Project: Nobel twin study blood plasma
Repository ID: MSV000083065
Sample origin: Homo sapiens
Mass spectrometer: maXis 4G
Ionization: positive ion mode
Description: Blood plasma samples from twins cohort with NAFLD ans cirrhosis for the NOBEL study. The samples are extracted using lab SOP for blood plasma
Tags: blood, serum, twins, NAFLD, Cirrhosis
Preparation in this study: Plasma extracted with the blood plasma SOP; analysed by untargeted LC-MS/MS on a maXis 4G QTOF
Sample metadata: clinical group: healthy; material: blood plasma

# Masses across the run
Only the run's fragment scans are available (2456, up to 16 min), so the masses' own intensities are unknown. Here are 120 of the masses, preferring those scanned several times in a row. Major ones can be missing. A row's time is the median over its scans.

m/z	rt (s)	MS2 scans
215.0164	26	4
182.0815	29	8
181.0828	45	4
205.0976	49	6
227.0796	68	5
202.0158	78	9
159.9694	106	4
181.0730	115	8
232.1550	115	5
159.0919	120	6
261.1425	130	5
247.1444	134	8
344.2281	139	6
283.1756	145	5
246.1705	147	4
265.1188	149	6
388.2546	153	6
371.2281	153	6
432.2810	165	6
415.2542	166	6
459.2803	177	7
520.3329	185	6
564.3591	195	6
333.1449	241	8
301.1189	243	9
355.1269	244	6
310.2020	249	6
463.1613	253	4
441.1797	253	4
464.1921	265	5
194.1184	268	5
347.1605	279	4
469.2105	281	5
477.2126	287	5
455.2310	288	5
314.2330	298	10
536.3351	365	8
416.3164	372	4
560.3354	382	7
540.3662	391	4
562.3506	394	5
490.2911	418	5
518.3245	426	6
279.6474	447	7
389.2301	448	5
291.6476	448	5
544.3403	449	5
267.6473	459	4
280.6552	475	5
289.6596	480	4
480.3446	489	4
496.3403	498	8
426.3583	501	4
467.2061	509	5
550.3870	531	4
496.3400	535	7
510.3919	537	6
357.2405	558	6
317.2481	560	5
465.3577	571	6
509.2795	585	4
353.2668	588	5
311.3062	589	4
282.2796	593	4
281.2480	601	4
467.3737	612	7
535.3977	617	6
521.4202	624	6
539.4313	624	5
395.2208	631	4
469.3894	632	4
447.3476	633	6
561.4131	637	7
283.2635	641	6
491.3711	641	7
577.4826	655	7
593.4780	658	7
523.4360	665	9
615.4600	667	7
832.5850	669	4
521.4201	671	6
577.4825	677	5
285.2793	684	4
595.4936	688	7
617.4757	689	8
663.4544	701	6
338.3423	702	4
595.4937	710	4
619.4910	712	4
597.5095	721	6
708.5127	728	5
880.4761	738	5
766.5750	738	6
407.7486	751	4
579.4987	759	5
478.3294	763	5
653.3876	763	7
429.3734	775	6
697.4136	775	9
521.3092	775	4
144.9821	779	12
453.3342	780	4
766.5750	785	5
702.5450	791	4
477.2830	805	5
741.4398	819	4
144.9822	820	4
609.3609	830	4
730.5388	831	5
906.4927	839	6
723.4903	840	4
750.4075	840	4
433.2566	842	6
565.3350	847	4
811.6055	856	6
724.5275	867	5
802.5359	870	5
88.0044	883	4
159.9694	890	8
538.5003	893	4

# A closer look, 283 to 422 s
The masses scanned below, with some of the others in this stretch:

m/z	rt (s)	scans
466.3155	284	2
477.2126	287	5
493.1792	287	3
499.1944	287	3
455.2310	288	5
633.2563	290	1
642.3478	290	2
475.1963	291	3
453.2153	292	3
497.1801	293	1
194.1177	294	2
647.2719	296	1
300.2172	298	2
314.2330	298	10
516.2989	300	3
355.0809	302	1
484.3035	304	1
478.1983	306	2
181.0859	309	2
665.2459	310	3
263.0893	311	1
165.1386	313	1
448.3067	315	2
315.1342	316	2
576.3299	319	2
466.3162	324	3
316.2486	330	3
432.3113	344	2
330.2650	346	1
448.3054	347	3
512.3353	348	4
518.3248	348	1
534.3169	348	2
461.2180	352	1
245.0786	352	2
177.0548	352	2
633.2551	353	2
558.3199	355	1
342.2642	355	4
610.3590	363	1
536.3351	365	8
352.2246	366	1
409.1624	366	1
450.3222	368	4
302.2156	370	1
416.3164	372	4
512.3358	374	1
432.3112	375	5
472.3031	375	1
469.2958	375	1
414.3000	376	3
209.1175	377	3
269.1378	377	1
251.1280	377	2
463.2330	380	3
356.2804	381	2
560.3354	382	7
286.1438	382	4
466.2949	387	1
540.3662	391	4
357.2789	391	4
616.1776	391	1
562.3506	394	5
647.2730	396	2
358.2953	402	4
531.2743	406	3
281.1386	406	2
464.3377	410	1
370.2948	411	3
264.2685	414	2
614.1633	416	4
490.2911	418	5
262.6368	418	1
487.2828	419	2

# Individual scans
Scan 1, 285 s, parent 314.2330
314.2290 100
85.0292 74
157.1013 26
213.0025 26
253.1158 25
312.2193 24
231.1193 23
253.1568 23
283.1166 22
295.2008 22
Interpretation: Unassigned.

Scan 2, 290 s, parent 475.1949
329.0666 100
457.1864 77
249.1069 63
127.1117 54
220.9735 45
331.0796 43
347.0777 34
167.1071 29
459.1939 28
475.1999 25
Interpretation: Small ions: 167.1071 C10H15O2+, 127.1117 C8H15O+.

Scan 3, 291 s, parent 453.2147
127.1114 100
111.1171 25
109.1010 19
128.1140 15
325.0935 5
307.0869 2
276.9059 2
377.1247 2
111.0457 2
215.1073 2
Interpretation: Small ions: 111.1171 C8H15+, 109.1010 C8H13+.

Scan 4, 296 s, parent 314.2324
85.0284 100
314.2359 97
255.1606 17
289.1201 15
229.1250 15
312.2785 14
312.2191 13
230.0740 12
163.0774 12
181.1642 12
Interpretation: [M+H]+ of CAR 10:1, C17H31NO4 (rule-based lipid annotation).
Annotated peaks: 314.2359 = C17H32NO4+ precursor; 85.0284 = C4H5O2+

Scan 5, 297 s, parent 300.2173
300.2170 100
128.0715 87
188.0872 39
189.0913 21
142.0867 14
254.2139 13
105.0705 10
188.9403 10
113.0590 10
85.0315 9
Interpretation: The ion is C16H30NO4+.
Annotated peaks: 300.2170 = C16H30NO4+ precursor; 142.0867 = C7H12NO2+ (loss of C9H18O2); 128.0715 = C6H10NO2+ (loss of C10H20O2); 113.0590 = C6H9O2+ (loss of C10H21NO2); 105.0705 = C8H9+

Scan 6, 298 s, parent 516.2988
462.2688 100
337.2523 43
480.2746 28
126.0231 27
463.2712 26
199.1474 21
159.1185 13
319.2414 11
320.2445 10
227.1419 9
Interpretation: The ion is C26H46NO7S+.
Annotated peaks: 462.2688 = C26H40NO4S+ (loss of 3 H2O); 337.2523 = C24H33O+; 320.2445 = C16H34NO5+ (loss of C10H12O2S); 319.2414 = C24H31+; 199.1474 = C15H19+
Candidates for C26H45NO7S [M+H]+, with the chance of each: taurohyocholic acid, CC(CCC(=O)NCCS(=O)(=O)O)C1CCC2C3C(O)C(O)C4CC(O)CCC4(C)C3CCC12C 10%; CC(CCC(=O)NCCS(=O)(=O)O)C1CCC2C3(O)CCC4CC(O)CCC4(C)C3CC(O)C12C 4%; Taurocholic acid, CC(CCC(=O)NCCS(=O)(=O)O)C1CCC2C3C(O)CC4CC(O)CCC4(C)C3CC(O)C12C 3%; not listed 83%

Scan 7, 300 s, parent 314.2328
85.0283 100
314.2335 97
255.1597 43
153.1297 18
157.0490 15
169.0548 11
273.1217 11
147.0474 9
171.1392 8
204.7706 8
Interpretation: The ion is C17H32NO4+. Likely class: Fatty Acyls.
Annotated peaks: 314.2335 = C17H32NO4+ precursor; 255.1597 = C14H23O4+ (loss of C3H9N); 157.0490 = C7H9O4+ (loss of C10H23N); 85.0283 = C4H5O2+

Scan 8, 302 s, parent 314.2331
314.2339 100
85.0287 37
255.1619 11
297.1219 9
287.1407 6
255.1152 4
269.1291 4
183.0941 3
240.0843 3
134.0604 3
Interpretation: The ion is C17H32NO4+.
Annotated peaks: 314.2339 = C17H32NO4+ precursor; 134.0604 = C8H8NO+; 85.0287 = C4H5O2+

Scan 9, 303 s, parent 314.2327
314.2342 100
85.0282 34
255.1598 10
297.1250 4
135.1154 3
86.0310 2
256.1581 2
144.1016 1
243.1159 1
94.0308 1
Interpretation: CAR 10:1, C17H31NO4, [M+H]+; acylcarnitine by its class-specific fragments.
Annotated peaks: 314.2342 = C17H32NO4+ precursor; 255.1598 = C14H23O4+ (loss of C3H9N); 144.1016 = C7H14NO2+ (loss of C10H18O2); 85.0282 = C4H5O2+

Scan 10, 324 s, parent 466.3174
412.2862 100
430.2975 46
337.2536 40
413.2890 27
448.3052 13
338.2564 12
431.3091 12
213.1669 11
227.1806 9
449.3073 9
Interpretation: Level 3: C26H43NO6 | [M+H]+ | glycocholic acid or isomer | C1(O)CCC2(C)C(C1)CC(O)C1C2CC(O)C2(C)C(C(C)CCC(=O)NCC(=O)O)CCC12.
Annotated peaks: 448.3052 = C26H42NO5+ (loss of H2O); 430.2975 = C26H40NO4+ (loss of 2 H2O); 412.2862 = C26H38NO3+ (loss of 3 H2O); 337.2536 = C24H33O+; 227.1806 = C17H23+

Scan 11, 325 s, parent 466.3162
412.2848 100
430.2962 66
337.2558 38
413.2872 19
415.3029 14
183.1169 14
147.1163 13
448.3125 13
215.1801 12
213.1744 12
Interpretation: The ion is C26H44NO6+.
Annotated peaks: 430.2962 = C26H40NO4+ (loss of 2 H2O); 412.2848 = C26H38NO3+ (loss of 3 H2O); 215.1801 = C16H23+; 183.1169 = C14H15+; 147.1163 = C11H15+

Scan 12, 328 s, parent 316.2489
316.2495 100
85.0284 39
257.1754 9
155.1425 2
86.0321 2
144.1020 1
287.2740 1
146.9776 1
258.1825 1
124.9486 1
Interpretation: Lipid: CAR 10:0 (C17H33NO4, [M+H]+).
Annotated peaks: 316.2495 = C17H34NO4+ precursor; 257.1754 = C14H25O4+ (loss of C3H9N); 155.1425 = C10H19O+ (loss of C7H15NO3); 85.0284 = C4H5O2+

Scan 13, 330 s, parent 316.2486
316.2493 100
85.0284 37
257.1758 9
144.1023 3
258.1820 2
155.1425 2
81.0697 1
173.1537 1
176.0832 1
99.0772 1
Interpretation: [M+H]+ of CAR 10:0, C17H33NO4 (rule-based lipid annotation). The spectrum gives chain length, not branching or attachment site.
Annotated peaks: 316.2493 = C17H34NO4+ precursor; 257.1758 = C14H25O4+ (loss of C3H9N); 155.1425 = C10H19O+ (loss of C7H15NO3); 144.1023 = C7H14NO2+ (loss of C10H20O2); 85.0284 = C4H5O2+

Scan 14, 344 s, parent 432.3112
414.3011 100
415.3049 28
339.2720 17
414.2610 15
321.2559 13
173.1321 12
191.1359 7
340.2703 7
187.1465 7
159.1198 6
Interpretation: The ion is C26H42NO4+.
Annotated peaks: 414.3011 = C26H40NO3+ (loss of H2O); 173.1321 = C13H17+

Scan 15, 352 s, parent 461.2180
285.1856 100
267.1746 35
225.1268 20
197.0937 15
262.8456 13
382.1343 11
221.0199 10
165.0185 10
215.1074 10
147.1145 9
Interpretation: The ion is C25H33O8+.
Annotated peaks: 285.1856 = C19H25O2+ (loss of C6H8O6); 267.1746 = C19H23O+ (loss of C6H10O7); 225.1268 = C16H17O+; 215.1074 = C14H15O2+; 165.0185 = C8H5O4+

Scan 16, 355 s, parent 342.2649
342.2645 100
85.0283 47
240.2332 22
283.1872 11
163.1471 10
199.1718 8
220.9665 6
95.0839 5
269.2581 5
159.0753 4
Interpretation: The ion is C19H36NO4+. Likely class: Fatty Acyls.
Annotated peaks: 342.2645 = C19H36NO4+ precursor; 240.2332 = C15H30NO+ (loss of C4H6O3); 85.0283 = C4H5O2+

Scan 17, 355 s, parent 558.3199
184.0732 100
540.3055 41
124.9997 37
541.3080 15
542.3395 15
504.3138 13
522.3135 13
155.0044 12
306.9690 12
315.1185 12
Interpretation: The ion is C28H49NO8P+.
Annotated peaks: 184.0732 = C5H15NO4P+; 124.9997 = C2H6O4P+

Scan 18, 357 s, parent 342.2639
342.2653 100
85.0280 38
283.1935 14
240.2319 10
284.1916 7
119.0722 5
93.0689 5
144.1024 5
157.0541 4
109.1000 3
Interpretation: The ion is C19H36NO4+.
Annotated peaks: 342.2653 = C19H36NO4+ precursor; 240.2319 = C15H30NO+ (loss of C4H6O3); 144.1024 = C7H14NO2+ (loss of C12H22O2); 119.0722 = C8H9N+•; 85.0280 = C4H5O2+

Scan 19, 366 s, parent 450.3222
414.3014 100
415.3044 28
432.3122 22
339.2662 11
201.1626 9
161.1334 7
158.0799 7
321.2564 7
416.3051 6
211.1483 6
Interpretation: C26H43NO5, seen as [M+H]+. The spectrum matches Glycoursodeoxycholic acid, CC(CCC(=O)NCC(=O)O)C1CCC2C3C(O)CC4CC(O)CCC4(C)C3CCC12C (MSI level 2).
Annotated peaks: 432.3122 = C26H42NO4+ (loss of H2O); 414.3014 = C26H40NO3+ (loss of 2 H2O); 211.1483 = C16H19+; 161.1334 = C12H17+

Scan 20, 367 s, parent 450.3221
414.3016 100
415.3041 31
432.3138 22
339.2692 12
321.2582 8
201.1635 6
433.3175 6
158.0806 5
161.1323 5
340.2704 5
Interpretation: Glycoursodeoxycholic acid, C26H43NO5, [M+H]+, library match (level 2). SMILES CC(CCC(=O)NCC(=O)O)C1CCC2C3C(O)CC4CC(O)CCC4(C)C3CCC12C.
Annotated peaks: 414.3016 = C26H40NO3+ (loss of 2 H2O); 339.2692 = C24H35O+; 321.2582 = C24H33+; 201.1635 = C15H21+; 161.1323 = C12H17+; 158.0806 = C7H12NO3+ (*C(C)CCC(=O)NCC(=O)O)

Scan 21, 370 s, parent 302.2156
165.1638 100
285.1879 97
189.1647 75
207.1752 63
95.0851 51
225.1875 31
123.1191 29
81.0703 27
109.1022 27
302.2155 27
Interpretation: The ion is C16H32NO2S+.
Annotated peaks: 302.2155 = C16H32NO2S+ precursor; 285.1879 = C16H29O2S+ (loss of NH3); 207.1752 = C14H23O+; 189.1647 = C14H21+; 165.1638 = C12H21+ (loss of C4H11NO2S); 109.1022 = C8H13+ (loss of C8H19NO2S); 95.0851 = C7H11+; 81.0703 = C6H9+

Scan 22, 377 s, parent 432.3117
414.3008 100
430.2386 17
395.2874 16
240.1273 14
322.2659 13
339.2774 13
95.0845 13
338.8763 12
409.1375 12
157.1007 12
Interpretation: The ion is C26H42NO4+.
Annotated peaks: 414.3008 = C26H40NO3+ (loss of H2O); 322.2659 = C24H34+•; 157.1007 = C12H13+

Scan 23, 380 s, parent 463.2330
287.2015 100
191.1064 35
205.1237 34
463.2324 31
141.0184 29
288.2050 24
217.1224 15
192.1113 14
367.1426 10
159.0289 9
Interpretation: The ion is C25H35O8+.
Annotated peaks: 463.2324 = C25H35O8+ precursor; 287.2015 = C19H27O2+ (loss of C6H8O6); 217.1224 = C14H17O2+; 191.1064 = C12H15O2+; 159.0289 = C6H7O5+; 141.0184 = C6H5O4+

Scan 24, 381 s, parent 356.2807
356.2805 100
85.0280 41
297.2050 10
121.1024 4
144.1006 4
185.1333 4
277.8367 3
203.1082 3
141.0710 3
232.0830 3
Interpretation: CAR 13:1, C20H37NO4, [M+H]+; acylcarnitine by its class-specific fragments.
Annotated peaks: 356.2805 = C20H38NO4+ precursor; 185.1333 = C14H17+; 141.0710 = C11H9+; 85.0280 = C4H5O2+

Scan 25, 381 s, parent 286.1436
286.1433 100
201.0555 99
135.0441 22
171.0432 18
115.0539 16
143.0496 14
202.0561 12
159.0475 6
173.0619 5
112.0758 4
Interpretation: [M+H]+, C17H19NO3, O=C(C=CC=Cc1ccc2c(c1)OCO2)N1CCCCC1, Piperine [level 2].
Annotated peaks: 286.1433 = C17H20NO3+ precursor; 201.0555 = C12H9O3+ (*C(=O)C=CC=Cc1ccc2c(c1)OCO2); 143.0496 = C10H7O+ (loss of C7H13NO2); 135.0441 = C8H7O2+ (loss of C9H13NO); 115.0539 = C9H7+ (loss of C8H13NO3); 112.0758 = C6H10NO+ (*C(=O)N1CCCCC1)

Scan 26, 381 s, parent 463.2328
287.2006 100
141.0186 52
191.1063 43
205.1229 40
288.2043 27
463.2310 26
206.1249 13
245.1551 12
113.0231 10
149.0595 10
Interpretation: The ion is C25H35O8+.
Annotated peaks: 287.2006 = C19H27O2+ (loss of C6H8O6); 205.1229 = C13H17O2+; 191.1063 = C12H15O2+; 149.0595 = C9H9O2+; 141.0186 = C6H5O4+; 113.0231 = C5H5O3+

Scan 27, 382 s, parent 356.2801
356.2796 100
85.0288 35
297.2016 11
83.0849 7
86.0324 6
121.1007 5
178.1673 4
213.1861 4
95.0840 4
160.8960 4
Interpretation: The ion is C20H38NO4+.
Annotated peaks: 356.2796 = C20H38NO4+ precursor; 213.1861 = C13H25O2+ (loss of C7H13NO2); 121.1007 = C9H13+; 85.0288 = C4H5O2+; 83.0849 = C6H11+

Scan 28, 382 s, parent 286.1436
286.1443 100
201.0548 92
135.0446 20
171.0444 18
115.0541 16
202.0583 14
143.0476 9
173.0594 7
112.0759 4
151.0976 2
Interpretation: Level 2: Piperine | C17H19NO3 | [M+H]+ | O=C(C=CC=Cc1ccc2c(c1)OCO2)N1CCCCC1.
Annotated peaks: 286.1443 = C17H20NO3+ precursor; 201.0548 = C12H9O3+ (*C(=O)C=CC=Cc1ccc2c(c1)OCO2); 173.0594 = C11H9O2+ (*C=CC=Cc1ccc2c(c1)OCO2); 171.0444 = C11H7O2+ (loss of C6H13NO); 135.0446 = C8H7O2+ (loss of C9H13NO); 115.0541 = C9H7+ (loss of C8H13NO3); 112.0759 = C6H10NO+ (*C(=O)N1CCCCC1)

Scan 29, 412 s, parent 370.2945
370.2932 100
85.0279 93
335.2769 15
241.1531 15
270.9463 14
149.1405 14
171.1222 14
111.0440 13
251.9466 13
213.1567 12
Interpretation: Formula candidates: C21H40NO4+, score 0.23. Small ions: 149.1405 C5H17N4O+, 111.0440 C6H7O2+, 85.0279 C4H5O2+.

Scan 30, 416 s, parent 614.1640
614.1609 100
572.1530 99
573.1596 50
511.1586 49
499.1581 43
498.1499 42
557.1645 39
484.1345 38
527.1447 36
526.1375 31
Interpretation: Neutral losses: C2H2O to 572.1530.

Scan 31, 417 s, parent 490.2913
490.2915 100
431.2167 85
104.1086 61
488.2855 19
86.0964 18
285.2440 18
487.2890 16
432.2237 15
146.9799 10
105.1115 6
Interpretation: A weak lead: LPC 14:0, C22H46NO7P, [M+Na]+.
Annotated peaks: 431.2167 = C19H37NaO7P+ (loss of C3H9N); 86.0964 = C5H12N+

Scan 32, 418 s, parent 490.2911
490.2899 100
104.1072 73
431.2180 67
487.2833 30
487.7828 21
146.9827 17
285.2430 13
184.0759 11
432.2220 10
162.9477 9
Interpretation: A weak lead: LPC 14:0, C22H46NO7P, [M+Na]+.
Annotated peaks: 490.2899 = C22H46NNaO7P+ precursor; 431.2180 = C19H37NaO7P+ (loss of C3H9N); 285.2430 = C17H33O3+; 184.0759 = C12H10NO+; 146.9827 = C2H5NaO4P+; 104.1072 = C5H14NO+

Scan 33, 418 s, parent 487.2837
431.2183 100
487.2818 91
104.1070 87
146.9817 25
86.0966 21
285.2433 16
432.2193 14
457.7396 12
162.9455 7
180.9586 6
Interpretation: Small ions: 104.1070 C5H14NO+, 86.0966 C5H12N+. Possible markers: 104.1070 (choline), 86.0966 (leucine or isoleucine immonium).

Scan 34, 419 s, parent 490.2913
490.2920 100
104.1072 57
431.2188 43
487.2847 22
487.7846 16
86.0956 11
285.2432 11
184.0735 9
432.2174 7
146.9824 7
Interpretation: A weak lead: LPC 14:0, C22H46NO7P, [M+Na]+.
Annotated peaks: 490.2920 = C22H46NNaO7P+ precursor; 431.2188 = C19H37NaO7P+ (loss of C3H9N); 285.2432 = C17H33O3+; 146.9824 = C2H5NaO4P+; 104.1072 = C5H14NO+; 86.0956 = C5H12N+

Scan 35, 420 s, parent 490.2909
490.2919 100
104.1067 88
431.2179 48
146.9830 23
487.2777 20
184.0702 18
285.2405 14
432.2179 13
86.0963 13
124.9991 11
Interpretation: A weak lead: LPC 14:0, C22H46NO7P, [M+Na]+.
Annotated peaks: 490.2919 = C22H46NNaO7P+ precursor; 431.2179 = C19H37NaO7P+ (loss of C3H9N); 104.1067 = C5H14NO+; 86.0963 = C5H12N+

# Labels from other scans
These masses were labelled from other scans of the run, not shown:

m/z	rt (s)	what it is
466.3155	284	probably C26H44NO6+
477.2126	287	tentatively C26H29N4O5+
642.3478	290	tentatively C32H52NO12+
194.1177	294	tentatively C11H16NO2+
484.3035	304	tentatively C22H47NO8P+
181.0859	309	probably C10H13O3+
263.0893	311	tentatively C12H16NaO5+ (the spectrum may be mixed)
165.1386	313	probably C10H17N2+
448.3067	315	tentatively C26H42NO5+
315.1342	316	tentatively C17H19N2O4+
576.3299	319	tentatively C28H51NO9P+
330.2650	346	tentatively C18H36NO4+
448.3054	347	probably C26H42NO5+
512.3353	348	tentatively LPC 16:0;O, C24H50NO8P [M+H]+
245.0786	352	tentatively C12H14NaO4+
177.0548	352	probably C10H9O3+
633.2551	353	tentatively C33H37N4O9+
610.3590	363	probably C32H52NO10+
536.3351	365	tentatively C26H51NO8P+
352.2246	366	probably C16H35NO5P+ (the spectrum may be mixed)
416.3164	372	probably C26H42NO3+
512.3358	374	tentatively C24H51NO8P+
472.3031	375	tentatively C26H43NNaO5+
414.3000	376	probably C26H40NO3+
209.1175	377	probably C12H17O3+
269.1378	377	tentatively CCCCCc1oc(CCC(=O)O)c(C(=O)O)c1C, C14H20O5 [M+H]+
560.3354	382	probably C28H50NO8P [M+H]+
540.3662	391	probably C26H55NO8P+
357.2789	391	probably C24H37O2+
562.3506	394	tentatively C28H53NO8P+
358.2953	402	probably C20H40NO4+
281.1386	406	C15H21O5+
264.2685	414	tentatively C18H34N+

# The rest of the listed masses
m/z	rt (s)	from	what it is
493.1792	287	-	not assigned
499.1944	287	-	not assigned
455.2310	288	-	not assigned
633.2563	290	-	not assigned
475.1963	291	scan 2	not assigned
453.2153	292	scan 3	not assigned
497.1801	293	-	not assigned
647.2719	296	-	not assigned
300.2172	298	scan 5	C16H30NO4+
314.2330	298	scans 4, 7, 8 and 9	CAR 10:1, C17H31NO4 [M+H]+
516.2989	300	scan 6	C26H46NO7S+
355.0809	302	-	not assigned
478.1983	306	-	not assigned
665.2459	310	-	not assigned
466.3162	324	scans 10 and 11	tentatively glycocholic acid or an isomer, C26H43NO6 [M+H]+
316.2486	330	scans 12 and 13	CAR 10:0, C17H33NO4 [M+H]+
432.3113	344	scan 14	C26H42NO4+
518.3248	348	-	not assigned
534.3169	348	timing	probably [M+Na]+ of the molecule that gives 512.3353 (tentatively LPC 16:0;O)
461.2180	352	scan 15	C25H33O8+
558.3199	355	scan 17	C28H49NO8P+
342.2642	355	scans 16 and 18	C19H36NO4+
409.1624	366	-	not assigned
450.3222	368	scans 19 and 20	putatively Glycoursodeoxycholic acid, C26H43NO5 [M+H]+
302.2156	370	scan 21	C16H32NO2S+
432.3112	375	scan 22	C26H42NO4+
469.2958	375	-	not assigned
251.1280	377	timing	probably [M+H-H2O]+ of the molecule that gives 269.1378 (tentatively CCCCCc1oc(CCC(=O)O)c(C(=O)O)c1C)
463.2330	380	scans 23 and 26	C25H35O8+
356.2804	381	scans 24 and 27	CAR 13:1, C20H37NO4 [M+H]+
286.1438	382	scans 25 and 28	putatively Piperine, C17H19NO3 [M+H]+
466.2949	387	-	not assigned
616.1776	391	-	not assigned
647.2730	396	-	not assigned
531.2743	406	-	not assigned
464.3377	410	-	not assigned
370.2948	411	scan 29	not assigned
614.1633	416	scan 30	not assigned
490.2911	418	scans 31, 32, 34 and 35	tentatively LPC 14:0, C22H46NO7P [M+Na]+
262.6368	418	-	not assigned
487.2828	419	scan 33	not assigned

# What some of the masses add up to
- At 348 s, 2 masses probably come from one molecule, tentatively LPC 16:0;O (C24H50NO8P): 512.3353 [M+H]+ and 534.3169 [M+Na]+.
- At 377 s, 2 masses probably come from one molecule, tentatively CCCCCc1oc(CCC(=O)O)c(C(=O)O)c1C (C14H20O5): 269.1378 [M+H]+ and 251.1280 [M+H-H2O]+.